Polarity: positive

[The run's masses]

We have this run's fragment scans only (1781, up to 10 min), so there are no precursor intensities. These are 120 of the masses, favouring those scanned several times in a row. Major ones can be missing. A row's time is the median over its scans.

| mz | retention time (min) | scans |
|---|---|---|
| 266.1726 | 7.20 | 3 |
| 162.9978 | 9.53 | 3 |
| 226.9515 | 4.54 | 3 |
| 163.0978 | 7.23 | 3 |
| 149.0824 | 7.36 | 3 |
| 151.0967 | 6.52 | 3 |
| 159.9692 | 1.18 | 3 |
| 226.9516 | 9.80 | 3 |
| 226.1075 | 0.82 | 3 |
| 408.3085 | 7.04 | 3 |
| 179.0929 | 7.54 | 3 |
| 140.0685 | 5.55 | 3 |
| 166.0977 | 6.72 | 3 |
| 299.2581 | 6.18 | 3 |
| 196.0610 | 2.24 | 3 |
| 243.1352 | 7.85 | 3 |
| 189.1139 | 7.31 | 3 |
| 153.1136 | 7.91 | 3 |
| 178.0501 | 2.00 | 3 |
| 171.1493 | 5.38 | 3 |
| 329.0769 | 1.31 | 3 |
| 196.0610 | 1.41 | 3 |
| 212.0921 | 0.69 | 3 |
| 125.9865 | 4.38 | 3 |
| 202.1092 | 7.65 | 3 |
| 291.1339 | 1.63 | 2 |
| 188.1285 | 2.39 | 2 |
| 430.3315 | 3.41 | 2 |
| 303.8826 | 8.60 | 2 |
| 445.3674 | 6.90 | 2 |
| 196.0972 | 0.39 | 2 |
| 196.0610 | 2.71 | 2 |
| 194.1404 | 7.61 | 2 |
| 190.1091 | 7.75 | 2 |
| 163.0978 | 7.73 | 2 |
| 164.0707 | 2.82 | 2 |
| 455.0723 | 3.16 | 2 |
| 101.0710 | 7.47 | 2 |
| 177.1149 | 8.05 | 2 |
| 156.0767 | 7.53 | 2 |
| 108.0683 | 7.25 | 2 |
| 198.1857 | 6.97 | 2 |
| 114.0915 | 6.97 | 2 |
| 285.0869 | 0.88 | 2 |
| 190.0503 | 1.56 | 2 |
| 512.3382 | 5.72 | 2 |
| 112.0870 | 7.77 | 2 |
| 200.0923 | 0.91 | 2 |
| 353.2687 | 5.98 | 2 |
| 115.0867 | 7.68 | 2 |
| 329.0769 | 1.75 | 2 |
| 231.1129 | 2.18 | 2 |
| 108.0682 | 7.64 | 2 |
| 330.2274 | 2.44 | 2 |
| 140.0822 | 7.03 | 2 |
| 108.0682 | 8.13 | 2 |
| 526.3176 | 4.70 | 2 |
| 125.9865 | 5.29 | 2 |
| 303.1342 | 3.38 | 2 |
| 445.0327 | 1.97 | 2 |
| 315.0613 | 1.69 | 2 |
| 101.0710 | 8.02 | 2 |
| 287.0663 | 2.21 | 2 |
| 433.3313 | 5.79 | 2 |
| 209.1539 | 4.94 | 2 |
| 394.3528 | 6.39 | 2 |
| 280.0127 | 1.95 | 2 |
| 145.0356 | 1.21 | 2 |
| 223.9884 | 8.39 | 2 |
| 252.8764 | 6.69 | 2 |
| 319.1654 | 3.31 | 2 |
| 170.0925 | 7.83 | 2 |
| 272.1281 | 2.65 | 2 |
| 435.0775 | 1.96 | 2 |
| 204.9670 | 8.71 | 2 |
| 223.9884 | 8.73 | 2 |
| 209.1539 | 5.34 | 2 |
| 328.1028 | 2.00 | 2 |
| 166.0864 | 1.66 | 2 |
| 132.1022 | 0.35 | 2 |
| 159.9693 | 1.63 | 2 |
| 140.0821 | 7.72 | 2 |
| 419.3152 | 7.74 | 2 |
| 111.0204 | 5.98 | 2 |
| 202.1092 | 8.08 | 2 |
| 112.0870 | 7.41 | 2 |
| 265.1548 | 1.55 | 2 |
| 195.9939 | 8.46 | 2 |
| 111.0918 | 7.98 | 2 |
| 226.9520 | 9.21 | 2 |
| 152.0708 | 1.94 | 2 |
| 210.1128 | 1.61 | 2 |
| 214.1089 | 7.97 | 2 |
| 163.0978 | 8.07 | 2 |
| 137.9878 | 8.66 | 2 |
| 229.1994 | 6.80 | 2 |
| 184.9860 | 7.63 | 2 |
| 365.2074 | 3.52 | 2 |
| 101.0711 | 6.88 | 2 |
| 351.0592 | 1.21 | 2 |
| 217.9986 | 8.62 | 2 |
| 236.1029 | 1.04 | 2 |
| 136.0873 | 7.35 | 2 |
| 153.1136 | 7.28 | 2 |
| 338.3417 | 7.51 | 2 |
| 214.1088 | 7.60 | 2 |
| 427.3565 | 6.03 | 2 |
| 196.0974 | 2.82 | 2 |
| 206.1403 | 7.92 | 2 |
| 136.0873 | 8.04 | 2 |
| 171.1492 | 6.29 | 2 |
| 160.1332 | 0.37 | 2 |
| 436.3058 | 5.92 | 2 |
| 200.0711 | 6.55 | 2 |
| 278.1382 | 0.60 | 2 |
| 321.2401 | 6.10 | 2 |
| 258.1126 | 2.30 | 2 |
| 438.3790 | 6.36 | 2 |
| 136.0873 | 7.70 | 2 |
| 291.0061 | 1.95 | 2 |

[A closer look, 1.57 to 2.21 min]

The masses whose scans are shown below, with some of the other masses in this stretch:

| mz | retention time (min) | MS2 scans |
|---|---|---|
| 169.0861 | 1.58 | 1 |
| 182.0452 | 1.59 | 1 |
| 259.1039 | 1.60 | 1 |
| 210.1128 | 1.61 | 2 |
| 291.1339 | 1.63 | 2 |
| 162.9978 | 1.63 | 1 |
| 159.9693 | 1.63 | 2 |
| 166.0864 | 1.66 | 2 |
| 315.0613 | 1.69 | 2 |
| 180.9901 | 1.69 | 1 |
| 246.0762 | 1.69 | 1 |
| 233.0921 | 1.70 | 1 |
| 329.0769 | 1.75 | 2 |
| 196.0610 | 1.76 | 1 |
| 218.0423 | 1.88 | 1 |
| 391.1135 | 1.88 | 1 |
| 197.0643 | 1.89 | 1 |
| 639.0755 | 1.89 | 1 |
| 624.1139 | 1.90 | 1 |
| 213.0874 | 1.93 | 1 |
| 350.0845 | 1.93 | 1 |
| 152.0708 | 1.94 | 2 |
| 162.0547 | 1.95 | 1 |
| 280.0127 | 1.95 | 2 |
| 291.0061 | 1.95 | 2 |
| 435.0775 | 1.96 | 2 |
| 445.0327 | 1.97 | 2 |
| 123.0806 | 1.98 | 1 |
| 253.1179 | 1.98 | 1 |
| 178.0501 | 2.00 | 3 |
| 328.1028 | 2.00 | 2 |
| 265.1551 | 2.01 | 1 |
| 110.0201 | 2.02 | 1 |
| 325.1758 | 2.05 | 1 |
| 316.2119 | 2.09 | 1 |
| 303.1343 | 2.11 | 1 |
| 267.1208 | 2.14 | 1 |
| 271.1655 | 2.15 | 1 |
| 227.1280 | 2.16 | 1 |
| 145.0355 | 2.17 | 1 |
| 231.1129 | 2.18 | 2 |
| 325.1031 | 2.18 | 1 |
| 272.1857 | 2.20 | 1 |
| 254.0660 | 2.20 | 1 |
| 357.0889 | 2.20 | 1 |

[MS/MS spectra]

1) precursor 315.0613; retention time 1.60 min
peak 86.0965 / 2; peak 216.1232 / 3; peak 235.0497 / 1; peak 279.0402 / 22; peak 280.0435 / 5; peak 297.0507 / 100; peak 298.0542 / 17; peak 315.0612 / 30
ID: C15H11N2O6+; most likely C15H10N2O6 as [M+H]+. No structure assigned. Confidence 0.96.
Annotated peaks:
297.0507 C15H9N2O5+ loss of H2O
315.0612 C15H11N2O6+ precursor

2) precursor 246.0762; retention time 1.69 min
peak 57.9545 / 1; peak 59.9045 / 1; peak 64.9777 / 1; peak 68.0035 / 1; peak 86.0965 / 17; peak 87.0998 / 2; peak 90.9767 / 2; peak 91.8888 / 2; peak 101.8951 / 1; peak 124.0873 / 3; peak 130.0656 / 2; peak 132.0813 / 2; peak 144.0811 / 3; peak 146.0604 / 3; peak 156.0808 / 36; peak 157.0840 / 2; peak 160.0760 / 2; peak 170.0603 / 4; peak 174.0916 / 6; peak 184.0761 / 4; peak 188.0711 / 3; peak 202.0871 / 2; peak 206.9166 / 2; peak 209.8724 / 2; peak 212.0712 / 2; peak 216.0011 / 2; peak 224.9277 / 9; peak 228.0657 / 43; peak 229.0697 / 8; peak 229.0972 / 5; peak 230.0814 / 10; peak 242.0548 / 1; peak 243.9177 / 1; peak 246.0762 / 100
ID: Ion formula C13H12NO4+; adduct and structure open. Confidence 0.92.
Annotated peaks:
130.0656 C9H8N+ loss of C4H4O4
144.0811 C10H10N+ loss of C3H2O4
146.0604 C9H8NO+ loss of C4H4O3
156.0808 C11H10N+ loss of C2H2O4
170.0603 C11H8NO+ loss of C2H4O3
174.0916 C11H12NO+ loss of C2O3
184.0761 C12H10NO+ loss of CH2O3
188.0711 C11H10NO2+ loss of C2H2O2
202.0871 C12H12NO2+ loss of CO2
228.0657 C13H10NO3+ loss of H2O
246.0762 C13H12NO4+ precursor

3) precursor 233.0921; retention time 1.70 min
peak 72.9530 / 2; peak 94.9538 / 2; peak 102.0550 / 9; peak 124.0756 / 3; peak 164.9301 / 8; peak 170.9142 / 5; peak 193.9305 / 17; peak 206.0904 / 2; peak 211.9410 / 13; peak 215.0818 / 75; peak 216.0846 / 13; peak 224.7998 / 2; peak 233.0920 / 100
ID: C12H13N2O3+; most likely C12H12N2O3 as [M+H]+. No structure assigned. Confidence 0.93.
Possible structures for C12H12N2O3 [M+H]+ (probability):
nalidixic acid, CCn1cc(C(=O)O)c(=O)c2ccc(C)nc21, p=0.39
other, p=0.61
Annotated peaks:
102.0550 C4H8NO2+ loss of C8H5NO
124.0756 C7H10NO+ loss of C5H3NO2
215.0818 C12H11N2O2+ loss of H2O
233.0920 C12H13N2O3+ precursor

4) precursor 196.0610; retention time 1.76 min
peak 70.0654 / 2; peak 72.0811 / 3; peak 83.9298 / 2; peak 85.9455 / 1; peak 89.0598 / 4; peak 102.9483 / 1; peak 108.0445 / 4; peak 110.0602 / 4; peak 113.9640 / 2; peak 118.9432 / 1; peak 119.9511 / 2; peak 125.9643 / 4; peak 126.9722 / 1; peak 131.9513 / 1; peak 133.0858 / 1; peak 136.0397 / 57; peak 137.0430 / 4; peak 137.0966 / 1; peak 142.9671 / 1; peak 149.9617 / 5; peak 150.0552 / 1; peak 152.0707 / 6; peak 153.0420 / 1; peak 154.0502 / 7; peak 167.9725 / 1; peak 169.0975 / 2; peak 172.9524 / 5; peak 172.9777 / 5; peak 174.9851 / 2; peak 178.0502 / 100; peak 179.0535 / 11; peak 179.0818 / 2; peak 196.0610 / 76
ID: C9H10NO4+; most likely C9H9NO4 as [M+H]+. No structure assigned. Confidence 0.95.
Annotated peaks:
136.0397 C7H6NO2+ loss of C2H4O2
152.0707 C8H10NO2+ loss of CO2
154.0502 C7H8NO3+ loss of C2H2O
178.0502 C9H8NO3+ loss of H2O
196.0610 C9H10NO4+ precursor

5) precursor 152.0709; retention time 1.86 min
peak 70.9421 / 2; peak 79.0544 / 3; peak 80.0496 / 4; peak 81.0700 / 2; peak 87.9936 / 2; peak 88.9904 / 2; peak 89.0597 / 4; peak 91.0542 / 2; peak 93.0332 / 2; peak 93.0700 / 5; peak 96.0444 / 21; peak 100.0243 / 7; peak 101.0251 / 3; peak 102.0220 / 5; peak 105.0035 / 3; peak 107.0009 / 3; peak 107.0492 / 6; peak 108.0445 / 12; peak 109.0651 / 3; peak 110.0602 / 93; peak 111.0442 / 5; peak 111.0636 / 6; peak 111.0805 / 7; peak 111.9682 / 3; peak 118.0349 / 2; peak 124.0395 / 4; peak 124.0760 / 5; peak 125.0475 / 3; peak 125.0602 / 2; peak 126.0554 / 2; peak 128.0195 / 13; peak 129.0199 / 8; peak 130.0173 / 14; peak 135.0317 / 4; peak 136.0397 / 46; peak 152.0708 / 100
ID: C8H10NO2+; most likely C8H9NO2 as [M+H]+. No structure assigned. Confidence 0.84.
Possible structures for C8H9NO2 [M+H]+ (probability):
Acetaminophen, CC(=O)Nc1ccc(O)cc1, p=0.23
1-(5-amino-2-hydroxyphenyl)ethanone, CC(=O)c1cc(N)ccc1O, p=0.04
other, p=0.73
Annotated peaks:
80.0496 C5H6N+ loss of C3H4O2
93.0700 C7H9+ loss of CHNO2
96.0444 C5H6NO+ loss of C3H4O
107.0492 C7H7O+ loss of CH3NO
108.0445 C6H6NO+ loss of C2H4O
110.0602 C6H8NO+ loss of C2H2O
111.0442 C6H7O2+ loss of C2H3N
124.0395 C6H6NO2+ loss of C2H4
124.0760 C7H10NO+ loss of CO
136.0397 C7H6NO2+ loss of CH4
152.0708 C8H10NO2+ precursor

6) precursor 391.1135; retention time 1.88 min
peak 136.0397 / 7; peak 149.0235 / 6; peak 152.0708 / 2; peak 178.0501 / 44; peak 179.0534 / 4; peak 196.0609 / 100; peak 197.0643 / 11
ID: Ion formula C18H19N2O8+; adduct and structure open. Confidence 1.00. Class: Benzene and substituted derivatives.
Annotated peaks:
136.0397 C7H6NO2+
149.0235 C8H5O3+
178.0501 C9H8NO3+
196.0609 C9H10NO4+ loss of C9H9NO4

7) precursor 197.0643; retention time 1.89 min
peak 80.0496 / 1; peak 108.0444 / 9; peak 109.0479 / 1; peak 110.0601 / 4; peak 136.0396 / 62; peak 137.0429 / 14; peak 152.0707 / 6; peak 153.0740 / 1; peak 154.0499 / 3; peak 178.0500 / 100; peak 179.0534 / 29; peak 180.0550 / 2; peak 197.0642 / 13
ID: Likely N-Acetyl Mesalazine, CC(=O)Nc1ccc(O)c(C(=O)O)c1 (C9H9NO4, [M+H]+). The selected precursor is its M+1 isotope peak. Confidence 0.72.

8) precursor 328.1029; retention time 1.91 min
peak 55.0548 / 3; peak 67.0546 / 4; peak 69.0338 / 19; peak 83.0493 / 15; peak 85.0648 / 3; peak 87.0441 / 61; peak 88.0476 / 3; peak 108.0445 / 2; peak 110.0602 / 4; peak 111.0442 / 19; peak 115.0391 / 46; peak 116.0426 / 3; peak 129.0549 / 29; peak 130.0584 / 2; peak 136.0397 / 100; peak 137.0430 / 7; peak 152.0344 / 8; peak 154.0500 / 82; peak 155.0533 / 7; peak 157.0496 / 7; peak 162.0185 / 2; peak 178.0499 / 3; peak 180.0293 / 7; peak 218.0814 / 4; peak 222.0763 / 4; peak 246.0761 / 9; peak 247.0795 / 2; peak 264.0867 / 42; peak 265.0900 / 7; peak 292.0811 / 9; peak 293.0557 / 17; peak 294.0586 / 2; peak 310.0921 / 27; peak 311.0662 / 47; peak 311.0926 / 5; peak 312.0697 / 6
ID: C14H18NO8+; most likely C14H17NO8 as [M+H]+. No structure assigned. Confidence 0.99.
Annotated peaks:
69.0338 C4H5O+
83.0493 C5H7O+
87.0441 C4H7O2+
110.0602 C6H8NO+
111.0442 C6H7O2+
115.0391 C5H7O3+
129.0549 C6H9O3+ loss of C8H9NO5
136.0397 C7H6NO2+ loss of C7H12O6
152.0344 C7H6NO3+ loss of C7H12O5
154.0500 C7H8NO3+ loss of C7H10O5
157.0496 C7H9O4+ loss of C7H9NO4
180.0293 C8H6NO4+ loss of C6H12O4
218.0814 C12H12NO3+ loss of C2H6O5
246.0761 C13H12NO4+
264.0867 C13H14NO5+ loss of CH2O2 + H2O
292.0811 C14H14NO6+ loss of 2 H2O
310.0921 C14H16NO7+ loss of H2O

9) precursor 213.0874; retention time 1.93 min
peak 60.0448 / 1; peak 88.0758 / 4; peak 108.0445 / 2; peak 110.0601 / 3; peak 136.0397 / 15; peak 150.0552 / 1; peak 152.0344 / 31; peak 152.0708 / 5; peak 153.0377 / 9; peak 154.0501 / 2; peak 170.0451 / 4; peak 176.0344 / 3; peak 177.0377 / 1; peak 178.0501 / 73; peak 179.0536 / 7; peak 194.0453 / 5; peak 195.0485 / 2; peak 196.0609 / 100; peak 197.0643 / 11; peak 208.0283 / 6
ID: Likely N-Acetyl Mesalazine, CC(=O)Nc1ccc(O)c(C(=O)O)c1 (C9H9NO4, [M+NH4]+). Confidence 0.84. Class: Benzene and substituted derivatives.
Possible structures for C9H9NO4 [M+NH4]+ (probability):
N-Acetyl Mesalazine, CC(=O)Nc1ccc(O)c(C(=O)O)c1, p=0.84
5-acetyl-2-amino-4-hydroxybenzoic acid, CC(=O)c1cc(C(=O)O)c(N)cc1O, p=0.03
other, p=0.13
Annotated peaks:
136.0397 C7H6NO2+ loss of C2H7NO2
152.0344 C7H6NO3+ loss of C2H7NO
152.0708 C8H10NO2+ loss of CH3NO2
178.0501 C9H8NO3+ loss of H2O + NH3
196.0609 C9H10NO4+ loss of NH3

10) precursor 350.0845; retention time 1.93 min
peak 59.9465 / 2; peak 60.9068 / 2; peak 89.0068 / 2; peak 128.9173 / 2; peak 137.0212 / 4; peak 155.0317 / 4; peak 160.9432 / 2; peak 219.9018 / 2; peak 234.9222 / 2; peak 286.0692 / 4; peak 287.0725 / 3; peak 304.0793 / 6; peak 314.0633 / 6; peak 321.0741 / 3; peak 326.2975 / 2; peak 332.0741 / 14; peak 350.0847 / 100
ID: Appears at about the same time as scan 8, and the two masses fit one molecule, C14H17NO8, as [M+H]+ there and [M+Na]+ here. So this ion is probably C14H17NNaO8+.
Annotated peaks:
137.0212 C5H6NaO3+
155.0317 C5H8NaO4+ loss of C9H9NO4
286.0692 C13H13NNaO5+ loss of CH2O2 + H2O
304.0793 C13H15NNaO6+ loss of CH2O2
332.0741 C14H15NNaO7+ loss of H2O
350.0847 C14H17NNaO8+ precursor

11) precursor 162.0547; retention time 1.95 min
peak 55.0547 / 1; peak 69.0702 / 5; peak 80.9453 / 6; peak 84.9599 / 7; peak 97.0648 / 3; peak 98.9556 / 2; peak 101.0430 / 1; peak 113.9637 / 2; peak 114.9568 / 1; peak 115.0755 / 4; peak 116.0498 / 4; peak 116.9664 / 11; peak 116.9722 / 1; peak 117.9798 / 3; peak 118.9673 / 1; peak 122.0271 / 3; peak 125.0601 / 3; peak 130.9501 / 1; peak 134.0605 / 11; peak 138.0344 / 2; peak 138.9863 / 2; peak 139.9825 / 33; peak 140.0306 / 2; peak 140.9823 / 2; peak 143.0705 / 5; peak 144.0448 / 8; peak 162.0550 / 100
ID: Ion formula C9H8NO2+; adduct and structure open. This scan alone may not settle the call.

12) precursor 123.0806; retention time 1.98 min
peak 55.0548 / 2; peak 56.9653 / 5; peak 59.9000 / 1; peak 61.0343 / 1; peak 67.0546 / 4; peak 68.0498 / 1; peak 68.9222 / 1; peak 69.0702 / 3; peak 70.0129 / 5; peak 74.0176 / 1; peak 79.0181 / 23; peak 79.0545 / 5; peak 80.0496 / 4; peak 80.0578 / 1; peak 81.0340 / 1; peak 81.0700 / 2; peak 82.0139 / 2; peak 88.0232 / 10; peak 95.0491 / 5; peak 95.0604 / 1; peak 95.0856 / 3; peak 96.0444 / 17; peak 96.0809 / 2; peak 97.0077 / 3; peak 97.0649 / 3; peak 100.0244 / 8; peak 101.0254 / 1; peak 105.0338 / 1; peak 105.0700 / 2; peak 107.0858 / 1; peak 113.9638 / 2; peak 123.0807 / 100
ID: C8H11O+; most likely C8H10O as [M+H]+. No structure assigned.

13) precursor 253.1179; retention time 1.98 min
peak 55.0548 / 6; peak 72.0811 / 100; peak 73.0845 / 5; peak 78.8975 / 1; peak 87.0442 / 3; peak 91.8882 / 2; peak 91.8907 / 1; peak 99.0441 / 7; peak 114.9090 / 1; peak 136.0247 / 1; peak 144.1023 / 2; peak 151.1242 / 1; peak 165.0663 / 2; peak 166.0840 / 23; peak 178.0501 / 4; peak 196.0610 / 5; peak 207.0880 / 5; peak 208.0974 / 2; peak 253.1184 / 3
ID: Best ion formula, uncertain: C12H17N2O4+. This scan alone may not settle the call. Confidence 0.80.
Annotated peaks:
55.0548 C4H7+ loss of C8H10N2O4
72.0811 C4H10N+ loss of C8H7NO4
99.0441 C5H7O2+ loss of C7H10N2O2
196.0610 C9H10NO4+ loss of C3H7N
253.1184 C12H17N2O4+ precursor

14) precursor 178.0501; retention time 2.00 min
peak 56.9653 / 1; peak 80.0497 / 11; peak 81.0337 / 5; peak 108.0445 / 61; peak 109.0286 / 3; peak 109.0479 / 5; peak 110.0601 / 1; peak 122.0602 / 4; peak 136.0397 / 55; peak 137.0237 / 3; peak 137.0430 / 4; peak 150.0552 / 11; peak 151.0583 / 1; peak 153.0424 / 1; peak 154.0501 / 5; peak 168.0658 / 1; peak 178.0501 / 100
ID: Ion formula C9H8NO3+; adduct and structure open. Confidence 1.00.
Annotated peaks:
80.0497 C5H6N+ loss of C4H2O3
81.0337 C5H5O+ loss of C4H3NO2
108.0445 C6H6NO+ loss of C3H2O2
109.0286 C6H5O2+ loss of C3H3NO
122.0602 C7H8NO+ loss of C2O2
136.0397 C7H6NO2+ loss of C2H2O
137.0237 C7H5O3+ loss of C2H3N
150.0552 C8H8NO2+ loss of CO
178.0501 C9H8NO3+ precursor

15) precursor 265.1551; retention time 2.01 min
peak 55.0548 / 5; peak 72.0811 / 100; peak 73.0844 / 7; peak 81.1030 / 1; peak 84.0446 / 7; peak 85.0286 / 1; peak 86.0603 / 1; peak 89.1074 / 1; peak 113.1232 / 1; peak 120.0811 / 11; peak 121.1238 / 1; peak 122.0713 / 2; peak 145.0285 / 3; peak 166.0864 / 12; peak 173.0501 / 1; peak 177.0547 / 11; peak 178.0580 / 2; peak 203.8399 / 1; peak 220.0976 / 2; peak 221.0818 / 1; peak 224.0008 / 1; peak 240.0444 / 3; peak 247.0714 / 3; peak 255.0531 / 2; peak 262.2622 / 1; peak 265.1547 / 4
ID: Tentative: Valylphenylalanine (C14H20N2O3, [M+H]+), CC(C)C(N)C(=O)NC(Cc1ccccc1)C(=O)O, or a close isomer.
Annotated peaks:
55.0548 C4H7+
72.0811 C4H10N+ loss of C10H11NO3
120.0811 C8H10N+ loss of C6H11NO3
166.0864 C9H12NO2+ loss of C5H9NO
265.1547 C14H21N2O3+ precursor

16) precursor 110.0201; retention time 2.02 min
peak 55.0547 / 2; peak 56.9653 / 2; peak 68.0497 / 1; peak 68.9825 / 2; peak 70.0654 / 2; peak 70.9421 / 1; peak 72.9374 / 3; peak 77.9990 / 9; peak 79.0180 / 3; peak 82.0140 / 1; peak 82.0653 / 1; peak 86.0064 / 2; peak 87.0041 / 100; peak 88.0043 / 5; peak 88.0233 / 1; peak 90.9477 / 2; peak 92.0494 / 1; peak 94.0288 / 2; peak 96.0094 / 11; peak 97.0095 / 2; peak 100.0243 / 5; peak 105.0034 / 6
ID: Likely inorganic or metal-containing ion. This scan alone may not settle the call. Confidence 0.89.

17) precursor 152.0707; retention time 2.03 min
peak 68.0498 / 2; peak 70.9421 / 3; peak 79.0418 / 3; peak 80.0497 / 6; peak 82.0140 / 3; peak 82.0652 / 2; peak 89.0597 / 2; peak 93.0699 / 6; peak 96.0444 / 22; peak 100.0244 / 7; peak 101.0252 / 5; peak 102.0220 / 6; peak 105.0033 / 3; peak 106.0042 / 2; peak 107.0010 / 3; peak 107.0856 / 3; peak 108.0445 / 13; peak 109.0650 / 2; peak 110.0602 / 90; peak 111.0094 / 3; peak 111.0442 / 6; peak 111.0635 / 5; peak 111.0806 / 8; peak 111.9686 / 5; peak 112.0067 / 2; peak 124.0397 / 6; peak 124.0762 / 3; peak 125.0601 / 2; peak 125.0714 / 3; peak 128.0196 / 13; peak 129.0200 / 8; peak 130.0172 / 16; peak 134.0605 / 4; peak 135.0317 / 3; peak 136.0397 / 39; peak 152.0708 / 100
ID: C8H10NO2+; most likely C8H9NO2 as [M+H]+. No structure assigned. Confidence 0.83.
Possible structures for C8H9NO2 [M+H]+ (probability):
Acetaminophen, CC(=O)Nc1ccc(O)cc1, p=0.23
1-(5-amino-2-hydroxyphenyl)ethanone, CC(=O)c1cc(N)ccc1O, p=0.04
other, p=0.73
Annotated peaks:
80.0497 C5H6N+ loss of C3H4O2
93.0699 C7H9+ loss of CHNO2
96.0444 C5H6NO+ loss of C3H4O
108.0445 C6H6NO+ loss of C2H4O
110.0602 C6H8NO+ loss of C2H2O
111.0442 C6H7O2+ loss of C2H3N
124.0397 C6H6NO2+ loss of C2H4
134.0605 C8H8NO+ loss of H2O
136.0397 C7H6NO2+ loss of CH4
152.0708 C8H10NO2+ precursor

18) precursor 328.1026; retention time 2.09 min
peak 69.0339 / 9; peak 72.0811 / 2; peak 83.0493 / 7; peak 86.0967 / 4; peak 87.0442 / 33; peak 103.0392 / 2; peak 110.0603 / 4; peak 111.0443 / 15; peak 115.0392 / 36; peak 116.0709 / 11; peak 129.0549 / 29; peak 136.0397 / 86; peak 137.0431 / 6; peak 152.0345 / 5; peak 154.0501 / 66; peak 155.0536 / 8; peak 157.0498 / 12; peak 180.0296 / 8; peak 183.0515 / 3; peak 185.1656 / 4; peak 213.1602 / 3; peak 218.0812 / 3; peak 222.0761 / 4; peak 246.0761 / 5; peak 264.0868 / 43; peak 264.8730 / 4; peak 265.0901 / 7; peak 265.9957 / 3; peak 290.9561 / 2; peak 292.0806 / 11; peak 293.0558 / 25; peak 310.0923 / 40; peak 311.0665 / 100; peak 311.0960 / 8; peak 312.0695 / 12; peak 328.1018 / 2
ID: C14H18NO8+; most likely C14H17NO8 as [M+H]+. No structure assigned. Confidence 0.99. Class: Benzene and substituted derivatives.
Annotated peaks:
69.0339 C4H5O+
83.0493 C5H7O+
87.0442 C4H7O2+
111.0443 C6H7O2+
115.0392 C5H7O3+
116.0709 C5H10NO2+
129.0549 C6H9O3+ loss of C8H9NO5
136.0397 C7H6NO2+ loss of C7H12O6
152.0345 C7H6NO3+ loss of C7H12O5
154.0501 C7H8NO3+ loss of C7H10O5
157.0498 C7H9O4+ loss of C7H9NO4
180.0296 C8H6NO4+ loss of C6H12O4
246.0761 C13H12NO4+
264.0868 C13H14NO5+ loss of CH2O2 + H2O
310.0923 C14H16NO7+ loss of H2O
328.1018 C14H18NO8+ precursor

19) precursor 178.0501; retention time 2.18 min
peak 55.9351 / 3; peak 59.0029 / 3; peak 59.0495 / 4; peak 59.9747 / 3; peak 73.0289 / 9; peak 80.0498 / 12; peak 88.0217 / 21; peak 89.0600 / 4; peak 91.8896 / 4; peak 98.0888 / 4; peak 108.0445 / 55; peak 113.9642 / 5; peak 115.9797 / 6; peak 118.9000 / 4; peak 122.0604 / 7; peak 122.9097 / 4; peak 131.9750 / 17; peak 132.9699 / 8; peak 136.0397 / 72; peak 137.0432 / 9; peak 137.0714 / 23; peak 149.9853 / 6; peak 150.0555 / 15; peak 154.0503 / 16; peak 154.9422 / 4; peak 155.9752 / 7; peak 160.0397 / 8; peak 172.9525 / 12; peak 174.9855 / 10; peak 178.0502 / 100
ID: Ion formula C9H8NO3+; adduct and structure open. Confidence 0.92.
Annotated peaks:
73.0289 C3H5O2+ loss of C6H3NO
80.0498 C5H6N+ loss of C4H2O3
108.0445 C6H6NO+ loss of C3H2O2
122.0604 C7H8NO+ loss of C2O2
136.0397 C7H6NO2+ loss of C2H2O
150.0555 C8H8NO2+ loss of CO
160.0397 C9H6NO2+ loss of H2O
178.0502 C9H8NO3+ precursor

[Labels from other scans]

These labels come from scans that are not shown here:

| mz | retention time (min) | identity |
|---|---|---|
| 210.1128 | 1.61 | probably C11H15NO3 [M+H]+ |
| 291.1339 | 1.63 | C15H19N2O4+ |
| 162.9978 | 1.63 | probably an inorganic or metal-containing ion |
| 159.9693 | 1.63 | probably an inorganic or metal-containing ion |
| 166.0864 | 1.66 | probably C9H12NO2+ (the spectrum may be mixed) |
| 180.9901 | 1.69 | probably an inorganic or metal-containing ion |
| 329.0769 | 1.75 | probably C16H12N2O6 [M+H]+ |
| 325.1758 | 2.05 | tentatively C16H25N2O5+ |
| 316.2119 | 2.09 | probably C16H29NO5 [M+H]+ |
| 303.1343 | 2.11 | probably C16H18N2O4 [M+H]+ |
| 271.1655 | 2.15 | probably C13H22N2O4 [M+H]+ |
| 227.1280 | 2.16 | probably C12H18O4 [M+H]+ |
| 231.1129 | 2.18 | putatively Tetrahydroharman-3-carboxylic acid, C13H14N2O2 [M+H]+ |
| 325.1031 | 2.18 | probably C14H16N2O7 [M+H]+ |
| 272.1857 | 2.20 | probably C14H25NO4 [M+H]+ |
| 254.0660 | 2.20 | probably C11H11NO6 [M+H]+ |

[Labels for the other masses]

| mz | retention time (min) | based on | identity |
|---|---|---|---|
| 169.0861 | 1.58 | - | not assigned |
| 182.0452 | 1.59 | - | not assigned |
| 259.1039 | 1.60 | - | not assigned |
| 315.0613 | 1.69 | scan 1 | probably C15H10N2O6 [M+H]+ |
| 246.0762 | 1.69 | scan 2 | C13H12NO4+ |
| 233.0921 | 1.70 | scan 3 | probably C12H12N2O3 [M+H]+ |
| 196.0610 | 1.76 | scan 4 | probably C9H9NO4 [M+H]+ |
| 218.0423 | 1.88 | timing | probably [M+Na]+ of the molecule that gives 213.0874 (likely N-Acetyl Mesalazine) |
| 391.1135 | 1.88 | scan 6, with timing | probably [2M+H]+ of the molecule that gives 213.0874 (likely N-Acetyl Mesalazine) |
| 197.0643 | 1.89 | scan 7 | perhaps an isotope peak of C9H10NO4+ |
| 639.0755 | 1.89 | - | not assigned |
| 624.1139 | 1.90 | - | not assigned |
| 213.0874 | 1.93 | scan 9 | likely N-Acetyl Mesalazine, C9H9NO4 [M+NH4]+ |
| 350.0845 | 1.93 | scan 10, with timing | probably [M+Na]+ of the molecule that gives 328.1028 (C14H17NO8) |
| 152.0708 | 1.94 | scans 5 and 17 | probably C8H9NO2 [M+H]+ |
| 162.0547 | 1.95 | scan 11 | probably C9H8NO2+ |
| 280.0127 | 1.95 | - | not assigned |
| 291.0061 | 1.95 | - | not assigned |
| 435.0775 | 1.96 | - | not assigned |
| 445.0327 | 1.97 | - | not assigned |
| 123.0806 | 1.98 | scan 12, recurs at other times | probably C8H10O [M+H]+ (perhaps background, or a peak's tail) |
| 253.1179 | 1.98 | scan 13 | tentatively C12H17N2O4+ |
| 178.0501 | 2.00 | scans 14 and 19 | C9H8NO3+ |
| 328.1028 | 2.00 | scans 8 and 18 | probably C14H17NO8 [M+H]+ |
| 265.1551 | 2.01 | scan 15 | tentatively Valylphenylalanine or an isomer, C14H20N2O3 [M+H]+ |
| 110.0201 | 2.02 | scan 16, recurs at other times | probably an inorganic or metal-containing ion (perhaps background, or a peak's tail) |
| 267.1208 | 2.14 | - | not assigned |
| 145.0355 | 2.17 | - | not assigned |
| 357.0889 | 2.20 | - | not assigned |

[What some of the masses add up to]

- At 1.93 min, 3 masses probably come from one molecule, likely N-Acetyl Mesalazine (C9H9NO4): 213.0874 [M+NH4]+, 218.0423 [M+Na]+ and 391.1135 [2M+H]+.
- At 2.00 min, 2 masses probably come from one molecule, C14H17NO8: 328.1028 [M+H]+ and 350.0845 [M+Na]+.